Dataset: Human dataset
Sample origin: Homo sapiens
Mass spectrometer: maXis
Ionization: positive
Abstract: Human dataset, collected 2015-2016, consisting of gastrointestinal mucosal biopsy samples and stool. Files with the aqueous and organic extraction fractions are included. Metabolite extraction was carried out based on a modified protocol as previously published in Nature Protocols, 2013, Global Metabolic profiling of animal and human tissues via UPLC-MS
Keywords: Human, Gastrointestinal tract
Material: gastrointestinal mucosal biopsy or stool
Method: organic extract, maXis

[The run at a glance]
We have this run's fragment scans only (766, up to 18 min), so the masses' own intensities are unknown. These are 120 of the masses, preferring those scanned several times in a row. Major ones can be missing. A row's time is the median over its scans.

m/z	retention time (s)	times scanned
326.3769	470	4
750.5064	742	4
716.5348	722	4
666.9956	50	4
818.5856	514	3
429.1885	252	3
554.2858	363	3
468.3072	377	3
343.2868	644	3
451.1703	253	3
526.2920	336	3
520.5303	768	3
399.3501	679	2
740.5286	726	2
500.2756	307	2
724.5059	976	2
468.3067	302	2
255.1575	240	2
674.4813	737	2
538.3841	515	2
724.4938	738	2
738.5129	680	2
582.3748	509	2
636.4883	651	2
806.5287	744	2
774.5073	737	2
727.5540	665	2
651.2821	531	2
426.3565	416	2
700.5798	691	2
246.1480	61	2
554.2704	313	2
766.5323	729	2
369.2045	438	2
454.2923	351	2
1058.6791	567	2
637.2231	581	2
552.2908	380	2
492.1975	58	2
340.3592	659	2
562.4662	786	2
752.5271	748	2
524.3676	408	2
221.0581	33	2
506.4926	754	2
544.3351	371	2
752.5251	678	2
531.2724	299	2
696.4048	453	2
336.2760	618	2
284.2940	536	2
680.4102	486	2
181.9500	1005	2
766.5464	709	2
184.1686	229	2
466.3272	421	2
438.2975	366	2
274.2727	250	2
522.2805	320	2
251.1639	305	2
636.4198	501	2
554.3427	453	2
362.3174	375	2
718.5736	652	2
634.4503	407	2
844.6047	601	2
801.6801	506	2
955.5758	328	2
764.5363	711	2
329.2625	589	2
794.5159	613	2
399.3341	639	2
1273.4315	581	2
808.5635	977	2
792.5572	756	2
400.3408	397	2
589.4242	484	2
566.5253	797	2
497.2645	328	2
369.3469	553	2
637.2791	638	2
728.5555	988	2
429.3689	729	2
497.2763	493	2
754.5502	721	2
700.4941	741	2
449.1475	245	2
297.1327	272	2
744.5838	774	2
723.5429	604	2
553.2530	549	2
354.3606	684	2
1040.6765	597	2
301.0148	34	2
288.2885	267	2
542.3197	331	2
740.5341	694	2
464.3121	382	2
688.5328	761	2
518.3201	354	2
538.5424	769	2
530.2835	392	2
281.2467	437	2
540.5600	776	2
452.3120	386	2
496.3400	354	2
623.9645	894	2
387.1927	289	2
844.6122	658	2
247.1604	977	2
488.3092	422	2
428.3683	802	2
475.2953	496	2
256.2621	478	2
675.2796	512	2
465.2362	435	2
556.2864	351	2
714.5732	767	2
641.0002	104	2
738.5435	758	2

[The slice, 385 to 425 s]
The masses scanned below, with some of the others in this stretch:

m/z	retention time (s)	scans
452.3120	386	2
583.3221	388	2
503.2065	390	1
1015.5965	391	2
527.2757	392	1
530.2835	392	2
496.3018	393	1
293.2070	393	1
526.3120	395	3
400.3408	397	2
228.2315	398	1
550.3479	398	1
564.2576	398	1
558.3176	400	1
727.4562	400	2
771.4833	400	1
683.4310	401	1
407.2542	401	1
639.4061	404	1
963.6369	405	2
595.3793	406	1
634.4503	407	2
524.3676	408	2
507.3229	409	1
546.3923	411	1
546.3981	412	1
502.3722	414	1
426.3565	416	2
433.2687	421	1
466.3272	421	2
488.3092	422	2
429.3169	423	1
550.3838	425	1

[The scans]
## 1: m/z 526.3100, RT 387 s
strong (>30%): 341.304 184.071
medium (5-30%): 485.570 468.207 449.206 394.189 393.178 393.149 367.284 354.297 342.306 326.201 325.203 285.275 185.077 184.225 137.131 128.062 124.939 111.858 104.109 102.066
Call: A weak lead: LPS 18:0, C24H48NO9P, [M+H]+. This scan alone may not settle the call. Estimated probability 0.51.
Fragment ions: 137.131 C10H17+; 341.304 C21H41O3+ loss of C3H8NO6P; 354.297 C21H40NO3+ loss of C3H9O6P; 367.284 C22H39O4+

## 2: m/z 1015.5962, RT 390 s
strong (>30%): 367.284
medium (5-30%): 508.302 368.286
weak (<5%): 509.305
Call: Ion formula C48H93N2O16P2+; adduct and structure open. Estimated probability 0.97. Class: Glycerophospholipids.
Ranked candidates for C24H46NO8P [2M+H]+: 13% CCCCCCCCC=CCCCCCCCC(=O)OCC(COP(=O)(O)OCCN)OC=O (in silico); 8% CCCCCCCCC=CCCCCCCCC(=O)OC(COC=O)COP(=O)(O)OCCN (in silico); 79% other

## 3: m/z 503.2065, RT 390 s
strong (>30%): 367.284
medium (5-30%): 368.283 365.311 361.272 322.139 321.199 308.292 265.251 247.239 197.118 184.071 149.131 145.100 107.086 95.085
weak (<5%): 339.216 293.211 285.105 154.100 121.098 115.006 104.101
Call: Low-mass fragments fit 107.086 C8H11+, 95.085 C7H11+.

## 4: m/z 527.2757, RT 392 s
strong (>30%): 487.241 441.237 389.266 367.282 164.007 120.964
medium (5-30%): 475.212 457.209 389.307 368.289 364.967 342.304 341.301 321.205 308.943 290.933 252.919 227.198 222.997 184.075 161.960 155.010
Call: No confident match or formula.

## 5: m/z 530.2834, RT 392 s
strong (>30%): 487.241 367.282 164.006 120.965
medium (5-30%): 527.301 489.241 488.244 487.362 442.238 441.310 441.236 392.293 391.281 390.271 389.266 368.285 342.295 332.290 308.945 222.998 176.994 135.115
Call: Probably PE 19:1, C24H46NO8P, as [M+Na]+. Estimated probability 0.83.
Fragment ions: 332.290 C20H39NNaO+ loss of C4H7O7P; 389.266 C22H38NaO4+ loss of C2H8NO4P; 391.281 C22H40NaO4+ loss of C2H6NO4P; 392.293 C20H43NO4P+ loss of C4H3NaO4; 487.241 C22H41NaO8P+ loss of C2H5N

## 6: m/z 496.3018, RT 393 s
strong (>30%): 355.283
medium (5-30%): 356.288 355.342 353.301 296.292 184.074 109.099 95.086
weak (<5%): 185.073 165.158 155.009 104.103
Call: Ion formula C23H47NO8P+; adduct and structure open. Estimated probability 0.98. Class: Glycerophospholipids.
Fragment ions: 95.086 C7H11+; 155.009 C3H8O5P+; 296.292 C19H38NO+; 355.283 C21H39O4+ loss of C2H8NO4P

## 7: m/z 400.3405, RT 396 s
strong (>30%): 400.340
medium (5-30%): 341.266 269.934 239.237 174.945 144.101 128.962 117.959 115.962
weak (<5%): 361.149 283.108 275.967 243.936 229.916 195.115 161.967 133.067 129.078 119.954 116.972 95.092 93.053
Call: Ion formula C23H46NO4+; adduct and structure open.

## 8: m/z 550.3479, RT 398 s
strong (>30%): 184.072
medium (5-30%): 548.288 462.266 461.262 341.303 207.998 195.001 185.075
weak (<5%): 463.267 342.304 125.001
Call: Probably PC 19:1, C27H52NO8P, as [M+H]+. Estimated probability 0.71.
Fragment ions: 341.303 C21H41O3+; 461.262 C23H42O7P+ loss of C4H11NO

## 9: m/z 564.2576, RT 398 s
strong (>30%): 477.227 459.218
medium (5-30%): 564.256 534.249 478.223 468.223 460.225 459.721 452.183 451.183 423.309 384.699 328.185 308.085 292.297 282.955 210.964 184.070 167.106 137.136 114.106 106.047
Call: Precursor loses CH2O to 534.249.

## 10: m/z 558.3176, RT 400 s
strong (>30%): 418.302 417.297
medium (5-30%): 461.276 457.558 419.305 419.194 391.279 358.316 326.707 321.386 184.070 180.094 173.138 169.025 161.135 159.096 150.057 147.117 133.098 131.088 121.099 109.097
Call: Ion formula C28H49NO8P+; adduct and structure open.

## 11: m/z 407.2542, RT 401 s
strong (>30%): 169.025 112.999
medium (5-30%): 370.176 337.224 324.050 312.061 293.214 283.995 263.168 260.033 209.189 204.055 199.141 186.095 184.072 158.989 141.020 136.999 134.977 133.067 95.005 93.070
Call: C20H40O6P+; most likely C20H39O6P as [M+H]+. No structure assigned. This scan alone may not settle the call. Estimated probability 0.76.
Fragment ions: 93.070 C7H9+; 112.999 CH6O4P+; 136.999 C3H6O4P+; 169.025 C4H10O5P+; 209.189 C14H25O+ loss of C6H15O5P
Ranked candidates: 11% CCCCCCCCCCCCCCCC(=O)OCC1COP(=O)(OC)O1 as [M+H]+ (in silico); 6% CCCCCCCCCCCCCCCC(=O)OCC(O)COP(=O)(O)OC as [M+H-H2O]+; 83% other

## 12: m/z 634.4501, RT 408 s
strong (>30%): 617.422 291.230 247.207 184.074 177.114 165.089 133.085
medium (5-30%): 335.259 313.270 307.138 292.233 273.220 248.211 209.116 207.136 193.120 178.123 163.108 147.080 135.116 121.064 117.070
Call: Precursor loses NH3 to 617.422. Low-mass fragments fit 117.070 C9H9+.

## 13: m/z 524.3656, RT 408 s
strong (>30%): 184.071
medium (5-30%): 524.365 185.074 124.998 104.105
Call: Ion formula C26H55NO7P+; adduct and structure open. Estimated probability 1.00. Class: Glycerophospholipids.
Fragment ions: 104.105 C5H14NO+; 524.365 C26H55NO7P+ precursor

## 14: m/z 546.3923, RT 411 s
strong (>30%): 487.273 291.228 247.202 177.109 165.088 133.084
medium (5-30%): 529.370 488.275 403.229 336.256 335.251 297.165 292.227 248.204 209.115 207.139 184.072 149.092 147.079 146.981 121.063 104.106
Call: Low-mass fragments fit 104.106 C5H14NO+.

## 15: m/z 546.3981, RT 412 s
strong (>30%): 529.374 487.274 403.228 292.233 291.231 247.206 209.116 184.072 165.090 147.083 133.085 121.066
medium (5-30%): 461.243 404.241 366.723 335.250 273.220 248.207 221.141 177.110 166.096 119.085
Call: Precursor loses NH3 to 529.374. Low-mass fragments fit 121.066 C8H9O+, 119.085 C9H11+.

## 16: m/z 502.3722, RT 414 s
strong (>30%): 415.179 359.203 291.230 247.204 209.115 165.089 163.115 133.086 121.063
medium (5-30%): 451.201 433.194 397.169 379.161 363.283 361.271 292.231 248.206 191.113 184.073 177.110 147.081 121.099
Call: Ion formula C27H52NO7+; adduct and structure open. Much of the strong signal is not assigned to this ion.

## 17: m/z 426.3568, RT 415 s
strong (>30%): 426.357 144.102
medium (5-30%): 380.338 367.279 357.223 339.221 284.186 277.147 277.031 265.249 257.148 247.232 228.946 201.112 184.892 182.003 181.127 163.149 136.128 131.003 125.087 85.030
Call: Best ion formula, uncertain: C25H48NO4+.

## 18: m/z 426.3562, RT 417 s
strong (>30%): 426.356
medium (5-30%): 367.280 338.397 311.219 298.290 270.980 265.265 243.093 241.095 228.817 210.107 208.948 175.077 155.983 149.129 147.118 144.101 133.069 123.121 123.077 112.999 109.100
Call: Best ion formula, uncertain: C25H48NO4+.

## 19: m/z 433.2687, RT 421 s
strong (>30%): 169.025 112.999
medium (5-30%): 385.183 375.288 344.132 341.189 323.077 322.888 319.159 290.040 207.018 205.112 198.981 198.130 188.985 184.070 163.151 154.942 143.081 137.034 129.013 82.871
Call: Best ion formula, uncertain: C22H42O6P+. This scan alone may not settle the call. Estimated probability 0.78.
Fragment ions: 112.999 CH6O4P+; 169.025 C4H10O5P+
Ranked candidates for C22H41O6P [M+H]+: 15% CCCCCCCCC=CCCCCCCCC(=O)OCC1COP(=O)(OC)O1; 85% other

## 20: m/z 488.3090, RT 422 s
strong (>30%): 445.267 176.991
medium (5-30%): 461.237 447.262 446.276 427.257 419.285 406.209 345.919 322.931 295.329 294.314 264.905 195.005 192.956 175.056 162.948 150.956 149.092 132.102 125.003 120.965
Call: A weak lead: LPE O-18:1, C23H48NO6P, [M+Na]+. Estimated probability 0.58.
Fragment ions: 132.102 C6H14NO2+; 149.092 C8H14NaO+; 176.991 C3H7NaO5P+; 294.314 C20H40N+ loss of C3H8NaO6P; 427.257 C21H41NaO5P+ loss of C2H7NO; 445.267 C21H43NaO6P+ loss of C2H5N

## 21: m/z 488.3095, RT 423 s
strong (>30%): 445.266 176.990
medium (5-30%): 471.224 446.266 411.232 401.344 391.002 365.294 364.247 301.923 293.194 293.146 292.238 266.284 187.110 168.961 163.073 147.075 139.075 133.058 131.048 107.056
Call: A weak lead: LPE O-18:1, C23H48NO6P, [M+Na]+. Estimated probability 0.51.
Fragment ions: 131.048 C9H7O+; 139.075 C8H11O2+; 266.284 C18H36N+; 293.146 C11H27NaO5P+ loss of C12H21NO; 445.266 C21H43NaO6P+ loss of C2H5N; 446.266 C20H42NNaO6P+ loss of C3H6

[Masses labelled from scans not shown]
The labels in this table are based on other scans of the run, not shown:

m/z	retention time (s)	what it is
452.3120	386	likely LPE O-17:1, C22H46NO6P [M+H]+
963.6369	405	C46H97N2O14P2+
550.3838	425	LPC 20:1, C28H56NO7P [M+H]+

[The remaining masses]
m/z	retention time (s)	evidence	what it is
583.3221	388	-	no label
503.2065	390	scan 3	no label
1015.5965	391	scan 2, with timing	probably [2M+H]+ of the molecule that gives 530.2835 (likely PE 19:1)
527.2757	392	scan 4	no label
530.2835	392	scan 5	likely PE 19:1, C24H46NO8P [M+Na]+
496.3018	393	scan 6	C23H47NO8P+
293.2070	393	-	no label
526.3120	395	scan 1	tentatively LPS 18:0, C24H48NO9P [M+H]+
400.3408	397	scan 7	probably C23H46NO4+
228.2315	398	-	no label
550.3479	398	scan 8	likely PC 19:1, C27H52NO8P [M+H]+
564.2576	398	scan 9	no label
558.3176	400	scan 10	probably C28H49NO8P+
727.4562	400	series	probably an ethoxylated polymer, in a series with steps of C2H4O
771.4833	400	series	probably an ethoxylated polymer, in a series with steps of C2H4O
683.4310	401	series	probably an ethoxylated polymer, in a series with steps of C2H4O
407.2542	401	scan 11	probably C20H39O6P [M+H]+
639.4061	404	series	probably an ethoxylated polymer, in a series with steps of C2H4O
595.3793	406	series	probably an ethoxylated polymer, in a series with steps of C2H4O
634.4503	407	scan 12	no label
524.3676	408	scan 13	C26H55NO7P+
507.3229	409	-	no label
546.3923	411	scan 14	no label
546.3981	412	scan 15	no label
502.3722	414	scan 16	probably C27H52NO7+ (the spectrum may be mixed)
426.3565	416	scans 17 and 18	tentatively C25H48NO4+
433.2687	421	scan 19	tentatively C22H42O6P+
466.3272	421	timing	probably [M+H]+ of the molecule that gives 488.3092 (tentatively LPE O-18:1)
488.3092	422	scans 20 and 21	tentatively LPE O-18:1, C23H48NO6P [M+Na]+
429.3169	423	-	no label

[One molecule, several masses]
- At 392 s, 2 masses probably come from one molecule, likely PE 19:1 (C24H46NO8P): 530.2835 [M+Na]+ and 1015.5965 [2M+H]+.
- At 422 s, 2 masses probably come from one molecule, tentatively LPE O-18:1 (C23H48NO6P): 488.3092 [M+Na]+ and 466.3272 [M+H]+.